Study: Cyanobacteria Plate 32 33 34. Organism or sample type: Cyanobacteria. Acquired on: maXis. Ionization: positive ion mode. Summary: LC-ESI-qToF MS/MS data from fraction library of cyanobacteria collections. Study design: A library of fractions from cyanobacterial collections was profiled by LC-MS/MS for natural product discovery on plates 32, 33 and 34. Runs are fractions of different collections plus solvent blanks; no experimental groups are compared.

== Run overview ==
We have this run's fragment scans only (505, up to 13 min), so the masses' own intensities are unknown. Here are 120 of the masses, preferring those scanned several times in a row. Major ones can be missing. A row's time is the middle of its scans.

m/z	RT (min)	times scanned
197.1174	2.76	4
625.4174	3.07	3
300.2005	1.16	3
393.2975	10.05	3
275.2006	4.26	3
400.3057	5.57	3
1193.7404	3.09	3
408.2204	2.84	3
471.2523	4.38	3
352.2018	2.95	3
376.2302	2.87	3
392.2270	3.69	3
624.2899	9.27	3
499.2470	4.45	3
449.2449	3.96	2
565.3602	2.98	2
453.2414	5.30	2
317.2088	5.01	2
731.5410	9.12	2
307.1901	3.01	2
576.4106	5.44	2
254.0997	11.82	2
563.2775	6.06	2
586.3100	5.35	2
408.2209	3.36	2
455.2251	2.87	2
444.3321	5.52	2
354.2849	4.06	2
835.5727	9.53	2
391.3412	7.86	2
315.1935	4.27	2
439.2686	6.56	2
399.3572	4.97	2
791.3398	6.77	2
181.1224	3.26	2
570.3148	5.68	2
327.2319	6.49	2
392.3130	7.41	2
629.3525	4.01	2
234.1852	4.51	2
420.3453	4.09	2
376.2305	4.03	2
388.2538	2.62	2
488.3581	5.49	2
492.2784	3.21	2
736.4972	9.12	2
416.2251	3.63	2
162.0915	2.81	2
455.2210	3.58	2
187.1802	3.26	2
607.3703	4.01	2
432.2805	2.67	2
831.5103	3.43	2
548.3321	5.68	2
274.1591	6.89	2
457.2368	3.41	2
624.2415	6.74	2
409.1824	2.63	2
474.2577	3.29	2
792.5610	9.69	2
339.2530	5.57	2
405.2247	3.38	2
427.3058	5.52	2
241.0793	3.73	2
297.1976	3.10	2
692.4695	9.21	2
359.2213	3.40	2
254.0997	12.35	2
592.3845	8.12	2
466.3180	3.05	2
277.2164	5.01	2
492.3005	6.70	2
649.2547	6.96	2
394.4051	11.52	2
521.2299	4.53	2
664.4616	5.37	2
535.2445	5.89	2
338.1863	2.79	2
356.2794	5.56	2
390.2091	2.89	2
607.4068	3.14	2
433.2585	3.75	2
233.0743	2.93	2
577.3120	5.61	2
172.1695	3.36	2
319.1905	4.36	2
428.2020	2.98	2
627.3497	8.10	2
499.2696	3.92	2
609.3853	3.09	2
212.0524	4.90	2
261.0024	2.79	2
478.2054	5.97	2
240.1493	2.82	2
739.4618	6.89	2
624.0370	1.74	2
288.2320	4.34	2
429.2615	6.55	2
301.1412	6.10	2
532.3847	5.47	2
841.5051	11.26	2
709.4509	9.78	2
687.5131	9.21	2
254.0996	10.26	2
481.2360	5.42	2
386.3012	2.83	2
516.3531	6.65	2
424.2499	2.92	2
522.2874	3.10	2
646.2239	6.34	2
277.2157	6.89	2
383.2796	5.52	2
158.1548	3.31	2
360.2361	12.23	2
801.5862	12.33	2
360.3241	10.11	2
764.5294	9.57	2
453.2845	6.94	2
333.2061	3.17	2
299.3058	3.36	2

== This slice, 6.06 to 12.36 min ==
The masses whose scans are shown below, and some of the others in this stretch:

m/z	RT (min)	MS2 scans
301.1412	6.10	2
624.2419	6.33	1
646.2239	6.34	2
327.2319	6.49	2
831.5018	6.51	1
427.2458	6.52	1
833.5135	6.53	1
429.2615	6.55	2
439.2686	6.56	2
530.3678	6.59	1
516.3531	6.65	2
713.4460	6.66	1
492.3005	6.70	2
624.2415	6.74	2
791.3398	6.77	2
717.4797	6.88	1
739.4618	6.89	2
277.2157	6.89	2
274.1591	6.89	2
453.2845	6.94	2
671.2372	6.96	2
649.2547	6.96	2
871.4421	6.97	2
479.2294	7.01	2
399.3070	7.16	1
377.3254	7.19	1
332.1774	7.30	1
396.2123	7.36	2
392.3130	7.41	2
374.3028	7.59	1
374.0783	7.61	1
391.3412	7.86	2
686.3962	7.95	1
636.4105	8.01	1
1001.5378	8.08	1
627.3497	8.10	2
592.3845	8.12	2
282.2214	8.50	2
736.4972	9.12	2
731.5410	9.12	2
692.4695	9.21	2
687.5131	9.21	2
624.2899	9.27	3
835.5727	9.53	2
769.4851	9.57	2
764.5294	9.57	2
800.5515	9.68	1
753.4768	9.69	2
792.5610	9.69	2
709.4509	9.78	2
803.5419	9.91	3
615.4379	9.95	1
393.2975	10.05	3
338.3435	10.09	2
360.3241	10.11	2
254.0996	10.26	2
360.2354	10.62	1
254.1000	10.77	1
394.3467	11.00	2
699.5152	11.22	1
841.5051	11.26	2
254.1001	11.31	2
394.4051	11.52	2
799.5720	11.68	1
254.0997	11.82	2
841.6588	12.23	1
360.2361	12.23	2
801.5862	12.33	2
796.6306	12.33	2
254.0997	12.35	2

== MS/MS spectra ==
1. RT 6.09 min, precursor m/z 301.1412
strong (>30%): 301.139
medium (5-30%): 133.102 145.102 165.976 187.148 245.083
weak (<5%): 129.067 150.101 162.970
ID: Best ion formula, uncertain: C16H22NaO4+.

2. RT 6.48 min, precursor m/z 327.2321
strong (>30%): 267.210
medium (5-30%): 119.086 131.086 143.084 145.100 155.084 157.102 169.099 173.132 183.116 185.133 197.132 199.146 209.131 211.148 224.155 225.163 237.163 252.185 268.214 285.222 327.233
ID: Ion formula C22H31O2+; adduct and structure open. Estimated probability 1.00.
Assigned peaks: 119.086 C9H11+; 131.086 C10H11+; 145.100 C11H13+; 155.084 C12H11+; 157.102 C12H13+; 173.132 C13H17+; 183.116 C14H15+; 185.133 C14H17+; 197.132 C15H17+; 209.131 C16H17+; 211.148 C16H19+; 225.163 C17H21+; 237.163 C18H21+ loss of C4H10O2; 267.210 C20H27+ loss of C2H4O2; 285.222 C20H29O+ loss of C2H2O; 327.233 C22H31O2+ (precursor)

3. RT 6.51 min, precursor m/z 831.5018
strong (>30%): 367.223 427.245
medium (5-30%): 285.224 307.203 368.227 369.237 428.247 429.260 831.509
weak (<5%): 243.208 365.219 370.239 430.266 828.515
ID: Ion formula C48H72NaO10+; adduct and structure open. Estimated probability 0.99. Likely class: Prenol lipids.
Assigned peaks: 307.203 C20H28NaO+; 367.223 C22H32NaO3+; 831.509 C48H72NaO10+ (precursor)

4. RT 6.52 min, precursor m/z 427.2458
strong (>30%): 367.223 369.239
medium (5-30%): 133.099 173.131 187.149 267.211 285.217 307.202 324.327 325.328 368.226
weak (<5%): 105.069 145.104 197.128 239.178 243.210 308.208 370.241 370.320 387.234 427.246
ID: Ion C24H36NaO5+, likely [M+Na]+ of C24H36O5; structure open. Estimated probability 0.93.
Assigned peaks: 187.149 C14H19+; 267.211 C20H27+; 285.217 C18H30NaO+; 307.202 C20H28NaO+; 367.223 C22H32NaO3+ loss of C2H4O2; 369.239 C22H34NaO3+ loss of C2H2O2; 427.246 C24H36NaO5+ (precursor)

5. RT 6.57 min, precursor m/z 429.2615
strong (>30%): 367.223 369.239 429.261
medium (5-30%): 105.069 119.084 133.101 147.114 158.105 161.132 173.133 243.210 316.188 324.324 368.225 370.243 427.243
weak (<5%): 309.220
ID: Ion C24H38NaO5+, likely [M+Na]+ of C24H38O5; structure open. Estimated probability 0.93.
Assigned peaks: 105.069 C8H9+; 133.101 C10H13+; 161.132 C12H17+; 173.133 C13H17+; 367.223 C22H32NaO3+ loss of C2H6O2; 369.239 C22H34NaO3+ loss of C2H4O2; 429.261 C24H38NaO5+ (precursor)

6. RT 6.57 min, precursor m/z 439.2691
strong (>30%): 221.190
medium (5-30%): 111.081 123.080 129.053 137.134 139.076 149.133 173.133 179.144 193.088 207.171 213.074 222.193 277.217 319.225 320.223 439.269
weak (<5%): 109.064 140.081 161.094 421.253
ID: Best ion formula, uncertain: C24H39O7+. Estimated probability 0.64.
Assigned peaks: 109.064 C7H9O+; 111.081 C7H11O+; 123.080 C8H11O+; 139.076 C8H11O2+; 149.133 C11H17+; 173.133 C13H17+; 179.144 C12H19O+; 221.190 C15H25O+; 277.217 C18H29O2+; 319.225 C20H31O3+; 439.269 C24H39O7+ (precursor)

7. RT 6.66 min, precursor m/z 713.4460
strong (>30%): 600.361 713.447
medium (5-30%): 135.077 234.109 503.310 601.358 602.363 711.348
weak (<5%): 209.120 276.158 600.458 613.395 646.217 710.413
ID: Ion C37H62N4NaO8+, likely [M+Na]+ of C37H62N4O8; structure open. Estimated probability 0.95. Likely class: Peptidomimetics.
Possible structures for C37H62N4O8 [M+Na]+ (probability): Veraguamide G, C=CCCCC1OC(=O)C(C(C)C)N(C)C(=O)C2CCCN2C(=O)C(C(C)CC)OC(=O)C(C(C)C)N(C)C(=O)C(C(C)C)N=C(O)C1C (32%); C=CCCCCC1OC(=O)C(C(C)C)N(C)C(=O)C2CCCN2C(=O)C(C(C)CC)OC(=O)C(C(C)C)NC(=O)C(C(C)C)NC(=O)C1C (in silico) (5%); not listed (63%)
Assigned peaks: 135.077 C4H11N2O3+; 713.447 C37H62N4NaO8+ (precursor)

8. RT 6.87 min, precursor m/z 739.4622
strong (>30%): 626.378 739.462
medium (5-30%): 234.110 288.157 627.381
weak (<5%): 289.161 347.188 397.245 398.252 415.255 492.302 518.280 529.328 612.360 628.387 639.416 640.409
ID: Ion C39H64N4NaO8+, likely [M+Na]+ of C39H64N4O8; structure open. Estimated probability 0.96.
Possible structures for C39H64N4O8 [M+Na]+ (probability): Veraguamide E, C#CCCCC1OC(=O)C(C(C)C)N(C)C(=O)C2CCCN2C(=O)C(C(C)CC)OC(=O)C(C(C)CC)N(C)C(=O)C(C(C)CC)NC(=O)C1C (19%); C#CCCCCC1OC(=O)C(C(C)C)N(C)C(=O)C2CCCN2C(=O)C(C(C)CC)OC(=O)C(C(C)CC)N(C)C(=O)C(C(C)C)NC(=O)C1C (in silico) (4%); C#CCCCCC1OC(=O)C(C(C)CC)N(C)C(=O)C2CCCN2C(=O)C(C(C)CC)OC(=O)C(C(C)C)N(C)C(=O)C(C(C)C)NC(=O)C1C (in silico) (3%); not listed (74%)
Assigned peaks: 639.416 C36H55N4O6+; 739.462 C39H64N4NaO8+ (precursor)

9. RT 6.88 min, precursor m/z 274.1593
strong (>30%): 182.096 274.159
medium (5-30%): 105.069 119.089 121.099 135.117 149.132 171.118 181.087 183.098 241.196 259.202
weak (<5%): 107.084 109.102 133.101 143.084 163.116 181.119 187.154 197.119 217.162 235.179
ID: Ion C20H20N+, likely [M+H]+ of C20H19N; structure open. A better scan would help confirm this. Estimated probability 0.76.
Assigned peaks: 105.069 C8H9+; 109.102 C8H13+; 133.101 C10H13+; 135.117 C10H15+; 171.118 C13H15+; 182.096 C13H12N+ loss of C7H8; 274.159 C20H20N+ (precursor)

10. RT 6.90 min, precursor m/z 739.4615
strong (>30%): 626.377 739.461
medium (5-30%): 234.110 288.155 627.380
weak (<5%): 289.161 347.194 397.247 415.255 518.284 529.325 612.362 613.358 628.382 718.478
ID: Ion C39H64N4NaO8+, likely [M+Na]+ of C39H64N4O8; structure open. Estimated probability 0.97. Likely class: Peptidomimetics.
Possible structures for C39H64N4O8 [M+Na]+ (probability): Veraguamide E, C#CCCCC1OC(=O)C(C(C)C)N(C)C(=O)C2CCCN2C(=O)C(C(C)CC)OC(=O)C(C(C)CC)N(C)C(=O)C(C(C)CC)NC(=O)C1C (19%); C#CCCCCC1OC(=O)C(C(C)C)N(C)C(=O)C2CCCN2C(=O)C(C(C)CC)OC(=O)C(C(C)CC)N(C)C(=O)C(C(C)C)NC(=O)C1C (in silico) (4%); C#CCCCCC1OC(=O)C(C(C)CC)N(C)C(=O)C2CCCN2C(=O)C(C(C)CC)OC(=O)C(C(C)C)N(C)C(=O)C(C(C)C)NC(=O)C1C (in silico) (3%); not listed (74%)
Assigned peaks: 234.110 C11H17NNaO3+; 739.461 C39H64N4NaO8+ (precursor)

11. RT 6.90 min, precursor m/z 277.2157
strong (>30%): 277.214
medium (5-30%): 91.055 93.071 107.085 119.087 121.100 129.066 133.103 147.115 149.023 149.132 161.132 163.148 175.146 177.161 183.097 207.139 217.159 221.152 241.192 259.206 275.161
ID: Ion formula C18H29O2+; adduct and structure open.

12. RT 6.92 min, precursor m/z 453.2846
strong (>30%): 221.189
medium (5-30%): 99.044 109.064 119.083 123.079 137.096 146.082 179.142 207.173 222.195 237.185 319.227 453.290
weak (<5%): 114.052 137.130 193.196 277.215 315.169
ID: Best ion formula, uncertain: C25H41O7+. Estimated probability 0.51.
Assigned peaks: 99.044 C5H7O2+; 109.064 C7H9O+; 137.096 C9H13O+; 179.142 C12H19O+; 193.196 C14H25+; 221.189 C15H25O+; 237.185 C15H25O2+; 277.215 C18H29O2+; 319.227 C20H31O3+; 453.290 C25H41O7+ (precursor)

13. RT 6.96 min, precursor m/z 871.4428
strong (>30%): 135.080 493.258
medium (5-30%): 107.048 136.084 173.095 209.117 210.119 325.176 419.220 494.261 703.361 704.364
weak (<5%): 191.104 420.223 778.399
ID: Ion C54H63O10+, likely [M+H]+ of C54H62O10; structure open. Estimated probability 0.91. Likely class: Benzene and substituted derivatives.
Possible structures for C54H62O10 [M+H]+ (probability): CC(C)(c1ccc(O)cc1)c1ccc(OCC(O)COc2ccc(C(C)(C)c3ccc(OCC(O)COc4ccc(C(C)(C)c5ccc(OCC(O)CO)cc5)cc4)cc3)cc2)cc1 (in silico) (19%); not listed (81%)
Assigned peaks: 107.048 C7H7O+; 135.080 C9H11O+; 209.117 C12H17O3+; 419.220 C27H31O4+; 493.258 C30H37O6+; 703.361 C45H51O7+

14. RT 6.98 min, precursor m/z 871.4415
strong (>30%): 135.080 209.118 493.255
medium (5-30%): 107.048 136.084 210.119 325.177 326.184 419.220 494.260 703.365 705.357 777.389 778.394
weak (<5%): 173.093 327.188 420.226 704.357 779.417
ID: Ion C54H63O10+, likely [M+H]+ of C54H62O10; structure open. Estimated probability 0.91. Likely class: Benzene and substituted derivatives.
Possible structures for C54H62O10 [M+H]+ (probability): CC(C)(c1ccc(O)cc1)c1ccc(OCC(O)COc2ccc(C(C)(C)c3ccc(OCC(O)COc4ccc(C(C)(C)c5ccc(OCC(O)CO)cc5)cc4)cc3)cc2)cc1 (in silico) (19%); not listed (81%)
Assigned peaks: 107.048 C7H7O+; 135.080 C9H11O+; 209.118 C12H17O3+; 325.177 C21H25O3+; 419.220 C27H31O4+; 493.255 C37H33O+; 703.365 C45H51O7+; 705.357 C48H49O5+; 779.417 C48H59O9+ loss of C6H4O

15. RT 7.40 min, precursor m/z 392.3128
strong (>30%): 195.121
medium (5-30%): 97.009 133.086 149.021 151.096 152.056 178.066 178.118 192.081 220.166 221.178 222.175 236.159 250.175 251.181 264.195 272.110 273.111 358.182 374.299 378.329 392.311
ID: Candidate ion formulas, none certain: C19H42N3O5+, score 0.85. The first would be C19H41N3O5 as [M+H]+. Under C19H42N3O5+: fragment formulas: 374.299 C19H40N3O4+, 264.195 C16H26NO2+, 250.175 C10H24N3O4+, 236.159 C9H22N3O4+, 220.166 C9H22N3O3+, 178.118 C6H16N3O3+, 151.096 C6H15O4+. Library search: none.

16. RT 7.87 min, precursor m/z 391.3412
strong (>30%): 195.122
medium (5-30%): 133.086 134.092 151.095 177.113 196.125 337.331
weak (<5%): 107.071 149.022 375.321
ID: [M+H]+ of C22H46O5; a weak lead is 2-[2-[2-(2-tetradecoxyethoxy)ethoxy]ethoxy]ethanol, CCCCCCCCCCCCCCOCCOCCOCCOCCO or something close to it. Estimated probability 0.59. Likely class: Organooxygen compounds.
Assigned peaks: 195.122 C8H19O5+

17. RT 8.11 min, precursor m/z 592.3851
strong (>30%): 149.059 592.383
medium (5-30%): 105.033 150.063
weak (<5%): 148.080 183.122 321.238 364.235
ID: Ion C33H54NO8+, likely [M+NH4]+ of C33H50O8; structure open. Estimated probability 0.98. Likely class: Benzene and substituted derivatives.
Possible structures for C33H50O8 [M+NH4]+ (probability): CCCCCCCCc1ccc(OCCOCCOCCOCCOCCOCCOC(=O)c2ccccc2)cc1 (16%); CC(C)(C)CC(C)(C)c1ccc(OCCOCCOCCOCCOCCOCCOC(=O)c2ccccc2)cc1 (in silico) (15%); not listed (69%)
Assigned peaks: 105.033 C7H5O+; 149.059 C9H9O2+; 592.383 C33H54NO8+ (precursor)

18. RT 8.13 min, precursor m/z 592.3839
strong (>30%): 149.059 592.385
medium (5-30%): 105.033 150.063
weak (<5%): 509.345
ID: Ion C33H54NO8+, likely [M+NH4]+ of C33H50O8; structure open. Estimated probability 0.98.
Possible structures for C33H50O8 [M+NH4]+ (probability): CCCCCCCCc1ccc(OCCOCCOCCOCCOCCOCCOC(=O)c2ccccc2)cc1 (16%); CC(C)(C)CC(C)(C)c1ccc(OCCOCCOCCOCCOCCOCCOC(=O)c2ccccc2)cc1 (in silico) (15%); not listed (69%)
Assigned peaks: 105.033 C7H5O+; 149.059 C9H9O2+; 592.385 C33H54NO8+ (precursor)

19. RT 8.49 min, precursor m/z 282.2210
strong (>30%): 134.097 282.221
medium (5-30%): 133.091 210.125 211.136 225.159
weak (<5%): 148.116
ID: Ion C20H28N+, likely [M+H]+ of C20H27N; structure open. A better scan would help confirm this. Estimated probability 0.90.
Possible structures for C20H27N [M+H]+ (probability): N-phenyl-4-(2,4,4-trimethylpentan-2-yl)aniline, CC(C)(C)CC(C)(C)c1ccc(Nc2ccccc2)cc1 (29%); DBDPA, CC(C)(C)c1ccc(Nc2ccc(C(C)(C)C)cc2)cc1 (3%); not listed (68%)
Assigned peaks: 134.097 C9H12N+; 211.136 C15H17N+•; 282.221 C20H28N+ (precursor)

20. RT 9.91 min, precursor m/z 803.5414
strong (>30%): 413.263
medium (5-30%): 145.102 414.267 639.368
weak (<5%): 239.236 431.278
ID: Ion formula C48H76NaO8+; adduct and structure open. Estimated probability 1.00.
Assigned peaks: 145.102 C11H13+; 239.236 C16H31O+; 413.263 C24H38NaO4+

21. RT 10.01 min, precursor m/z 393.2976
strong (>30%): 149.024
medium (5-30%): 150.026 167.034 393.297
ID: Ion C22H42NaO4+, likely [M+Na]+ of C22H42O4; structure open.

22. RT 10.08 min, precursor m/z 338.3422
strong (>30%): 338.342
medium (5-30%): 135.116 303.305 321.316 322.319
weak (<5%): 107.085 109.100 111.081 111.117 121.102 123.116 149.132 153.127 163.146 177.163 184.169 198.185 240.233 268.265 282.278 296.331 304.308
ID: Tentative: FA 22:1 amide (C22H43NO, [M+H]+).
Assigned peaks: 109.100 C8H13+; 111.117 C8H15+; 121.102 C9H13+; 123.116 C9H15+; 135.116 C10H15+; 149.132 C11H17+; 153.127 C10H17O+; 177.163 C13H21+; 184.169 C11H22NO+; 198.185 C12H24NO+; 240.233 C15H30NO+ loss of C7H14; 268.265 C17H34NO+ loss of C5H10; 282.278 C18H36NO+ loss of C4H8; 303.305 C22H39+ loss of H2O + NH3; 321.316 C22H41O+ loss of NH3; 338.342 C22H44NO+ (precursor)

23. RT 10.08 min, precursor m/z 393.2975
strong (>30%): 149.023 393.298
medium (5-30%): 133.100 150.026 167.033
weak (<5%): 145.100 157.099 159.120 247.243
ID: Ion C22H42NaO4+, likely [M+Na]+ of C22H42O4; structure open.

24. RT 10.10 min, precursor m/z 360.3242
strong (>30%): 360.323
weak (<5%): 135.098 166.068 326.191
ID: Appears at about the same time as scan 22, and together they fit one molecule, C22H43NO, as [M+H]+ there and [M+Na]+ here. So this ion is probably C22H43NNaO+.

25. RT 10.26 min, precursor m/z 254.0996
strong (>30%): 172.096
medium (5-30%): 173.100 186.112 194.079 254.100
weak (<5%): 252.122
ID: Ion C10H17NNaO5+, likely [M+Na]+ of C10H17NO5; structure open. Estimated probability 0.91. Likely class: Carboxylic acids and derivatives.
Possible structures for C10H17NO5 [M+Na]+ (probability): 2-[acetyl(2-acetyloxyethyl)amino]ethyl acetate, CC(=O)OCCN(CCOC(C)=O)C(C)=O (42%); (2-acetamido-3-acetyloxybutyl) acetate, CC(=O)NC(COC(C)=O)C(C)OC(C)=O (4%); CC(=O)OCC(COC(C)=O)N(C)C(C)=O (in silico) (3%); not listed (51%)
Assigned peaks: 172.096 C8H14NO3+ loss of C2H3NaO2; 186.112 C9H16NO3+ loss of CHNaO2; 194.079 C8H13NNaO3+ loss of C2H4O2; 254.100 C10H17NNaO5+ (precursor)

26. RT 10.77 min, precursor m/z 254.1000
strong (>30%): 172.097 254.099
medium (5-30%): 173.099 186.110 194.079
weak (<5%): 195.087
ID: Ion C10H17NNaO5+, likely [M+Na]+ of C10H17NO5; structure open. Estimated probability 0.91. Likely class: Carboxylic acids and derivatives.
Possible structures for C10H17NO5 [M+Na]+ (probability): 2-[acetyl(2-acetyloxyethyl)amino]ethyl acetate, CC(=O)OCCN(CCOC(C)=O)C(C)=O (42%); (2-acetamido-3-acetyloxybutyl) acetate, CC(=O)NC(COC(C)=O)C(C)OC(C)=O (4%); CC(=O)OCC(COC(C)=O)N(C)C(C)=O (in silico) (3%); not listed (51%)
Assigned peaks: 172.097 C8H14NO3+ loss of C2H3NaO2; 194.079 C8H13NNaO3+ loss of C2H4O2; 254.099 C10H17NNaO5+ (precursor)

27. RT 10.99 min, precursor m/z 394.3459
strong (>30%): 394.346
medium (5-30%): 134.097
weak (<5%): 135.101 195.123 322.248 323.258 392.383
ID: Likely DODPA, CC(C)(C)CC(C)(C)c1ccc(Nc2ccc(C(C)(C)CC(C)(C)C)cc2)cc1 (C28H43N, [M+H]+). Estimated probability 0.76. Likely class: Benzene and substituted derivatives. A better scan would help confirm this.
Possible structures for C28H43N [M+H]+ (probability): DODPA, CC(C)(C)CC(C)(C)c1ccc(Nc2ccc(C(C)(C)CC(C)(C)C)cc2)cc1 (76%); CCC(C)CC(C)(C)c1ccc(Nc2ccc(C(C)(C)CC(C)(C)C)cc2)cc1 (7%); not listed (17%)
Assigned peaks: 134.097 C9H12N+; 394.346 C28H44N+ (precursor)

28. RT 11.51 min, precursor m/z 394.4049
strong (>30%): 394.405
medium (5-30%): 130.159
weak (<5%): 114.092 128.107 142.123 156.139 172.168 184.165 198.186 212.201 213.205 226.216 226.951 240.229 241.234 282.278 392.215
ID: Ion C26H52NO+, likely [M+H]+ of C26H51NO; structure open. Estimated probability 0.90. Likely class: Fatty Acyls.
Possible structures for C26H51NO [M+H]+ (probability): N-octyloctadec-9-enamide, CCCCCCCCC=CCCCCCCCC(=O)NCCCCCCCC (48%); N,N-dibutyloctadec-9-enamide, CCCCCCCCC=CCCCCCCCC(=O)N(CCCC)CCCC (17%); not listed (35%)
Assigned peaks: 128.107 C7H14NO+; 130.159 C8H20N+; 142.123 C8H16NO+; 156.139 C9H18NO+; 172.168 C10H22NO+; 198.186 C12H24NO+; 212.201 C13H26NO+; 226.216 C14H28NO+; 282.278 C18H36NO+; 394.405 C26H52NO+ (precursor)

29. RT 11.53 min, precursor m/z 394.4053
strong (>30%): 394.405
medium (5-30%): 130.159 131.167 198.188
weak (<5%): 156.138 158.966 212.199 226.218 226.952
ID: Ion formula C26H52NO+; adduct and structure open. A better scan would help confirm this. Estimated probability 0.92.
Possible structures for C26H51NO [M+H]+ (probability): N-octyloctadec-9-enamide, CCCCCCCCC=CCCCCCCCC(=O)NCCCCCCCC (27%); N,N-dibutyloctadec-9-enamide, CCCCCCCCC=CCCCCCCCC(=O)N(CCCC)CCCC (12%); N-butyldocos-13-enamide, CCCCCCCCC=CCCCCCCCCCCCC(=O)NCCCC (3%); N,N-dibutyloctadec-2-enamide, CCCCCCCCCCCCCCCC=CC(=O)N(CCCC)CCCC (3%); not listed (55%)
Assigned peaks: 130.159 C8H20N+; 156.138 C9H18NO+; 226.218 C14H28NO+; 394.405 C26H52NO+ (precursor)

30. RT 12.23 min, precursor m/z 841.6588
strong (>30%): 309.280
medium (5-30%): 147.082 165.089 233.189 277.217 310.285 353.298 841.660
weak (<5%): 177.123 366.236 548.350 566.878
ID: Best ion formula, uncertain: C48H90NO10+. What was isolated is the M+1 isotope of that ion. Estimated probability 0.73.

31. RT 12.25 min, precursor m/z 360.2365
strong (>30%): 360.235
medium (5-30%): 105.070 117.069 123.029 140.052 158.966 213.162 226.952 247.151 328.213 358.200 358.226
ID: Best ion formula, uncertain: C22H34NOS+.

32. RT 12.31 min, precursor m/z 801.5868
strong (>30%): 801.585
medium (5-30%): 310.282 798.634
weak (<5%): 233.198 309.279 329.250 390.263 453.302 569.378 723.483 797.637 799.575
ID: Best ion formula, uncertain: C46H82NaO9+. Another ion of the same compound would help confirm this.

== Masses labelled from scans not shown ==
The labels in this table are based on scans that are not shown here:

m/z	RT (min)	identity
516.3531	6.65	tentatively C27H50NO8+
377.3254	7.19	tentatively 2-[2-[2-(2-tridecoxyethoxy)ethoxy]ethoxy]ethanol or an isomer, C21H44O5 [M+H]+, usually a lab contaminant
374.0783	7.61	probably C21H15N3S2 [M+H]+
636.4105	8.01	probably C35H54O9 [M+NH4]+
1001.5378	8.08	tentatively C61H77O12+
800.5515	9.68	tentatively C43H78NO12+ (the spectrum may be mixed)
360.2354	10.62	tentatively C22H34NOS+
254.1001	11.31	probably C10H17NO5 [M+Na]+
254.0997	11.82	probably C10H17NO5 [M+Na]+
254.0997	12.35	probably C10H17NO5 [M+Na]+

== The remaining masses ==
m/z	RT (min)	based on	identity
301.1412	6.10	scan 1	tentatively C16H22NaO4+
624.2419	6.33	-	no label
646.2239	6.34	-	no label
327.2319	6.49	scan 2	C22H31O2+
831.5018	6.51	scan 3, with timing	probably [2M+Na]+ of the molecule that gives 427.2458 (C24H36O5)
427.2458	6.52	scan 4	probably C24H36O5 [M+Na]+
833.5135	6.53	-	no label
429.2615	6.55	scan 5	probably C24H38O5 [M+Na]+
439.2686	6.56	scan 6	tentatively C24H39O7+
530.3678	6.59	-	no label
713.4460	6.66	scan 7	probably C37H62N4O8 [M+Na]+
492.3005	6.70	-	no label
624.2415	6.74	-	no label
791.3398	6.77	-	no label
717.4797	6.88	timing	probably [M+H]+ of the molecule that gives 739.4618 (C39H64N4O8)
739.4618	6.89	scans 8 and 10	probably C39H64N4O8 [M+Na]+
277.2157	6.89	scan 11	probably C18H29O2+
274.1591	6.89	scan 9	probably C20H19N [M+H]+
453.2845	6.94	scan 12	tentatively C25H41O7+
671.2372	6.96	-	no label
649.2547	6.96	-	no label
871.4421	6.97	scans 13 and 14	probably C54H62O10 [M+H]+
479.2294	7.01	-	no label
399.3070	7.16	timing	probably [M+Na]+ of the molecule that gives 377.3254 (C21H44O5), usually a lab contaminant
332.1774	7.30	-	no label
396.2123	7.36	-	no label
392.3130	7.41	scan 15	no label
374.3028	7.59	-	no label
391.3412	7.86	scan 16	tentatively 2-[2-[2-(2-tetradecoxyethoxy)ethoxy]ethoxy]ethanol or an isomer, C22H46O5 [M+H]+, usually a lab contaminant
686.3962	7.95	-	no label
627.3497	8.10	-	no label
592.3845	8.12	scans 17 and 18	probably C33H50O8 [M+NH4]+
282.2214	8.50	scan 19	probably C20H27N [M+H]+
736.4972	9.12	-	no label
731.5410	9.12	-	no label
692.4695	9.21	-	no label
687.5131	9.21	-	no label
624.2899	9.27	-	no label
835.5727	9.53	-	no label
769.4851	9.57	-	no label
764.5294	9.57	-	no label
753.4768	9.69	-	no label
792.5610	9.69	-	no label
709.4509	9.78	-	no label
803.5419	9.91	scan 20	C48H76NaO8+
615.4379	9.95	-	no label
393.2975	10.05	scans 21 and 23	probably C22H42O4 [M+Na]+
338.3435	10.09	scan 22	tentatively FA 22:1 amide or an isomer, C22H43NO [M+H]+, usually a lab contaminant
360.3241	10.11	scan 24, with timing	probably [M+Na]+ of the molecule that gives 338.3435 (tentatively FA 22:1 amide or an isomer), usually a lab contaminant
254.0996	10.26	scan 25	probably C10H17NO5 [M+Na]+
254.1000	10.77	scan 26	probably C10H17NO5 [M+Na]+
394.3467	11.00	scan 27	likely DODPA, C28H43N [M+H]+, usually a lab contaminant
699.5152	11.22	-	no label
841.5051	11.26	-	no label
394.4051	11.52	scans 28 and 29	probably C26H51NO [M+H]+
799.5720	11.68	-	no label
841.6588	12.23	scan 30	perhaps an isotope peak of C48H90NO10+
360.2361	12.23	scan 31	tentatively C22H34NOS+
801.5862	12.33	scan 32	tentatively C46H82NaO9+
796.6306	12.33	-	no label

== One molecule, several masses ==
- At 6.52 min, 2 masses probably come from one molecule, C24H36O5: 427.2458 [M+Na]+ and 831.5018 [2M+Na]+.
- At 6.89 min, 2 masses probably come from one molecule, C39H64N4O8: 739.4618 [M+Na]+ and 717.4797 [M+H]+.
- At 7.19 min, 2 masses probably come from one molecule, tentatively 2-[2-[2-(2-tridecoxyethoxy)ethoxy]ethoxy]ethanol or an isomer (C21H44O5), usually a lab contaminant: 377.3254 [M+H]+ and 399.3070 [M+Na]+.
- At 10.09 min, 2 masses probably come from one molecule, tentatively FA 22:1 amide or an isomer (C22H43NO), usually a lab contaminant: 338.3435 [M+H]+ and 360.3241 [M+Na]+.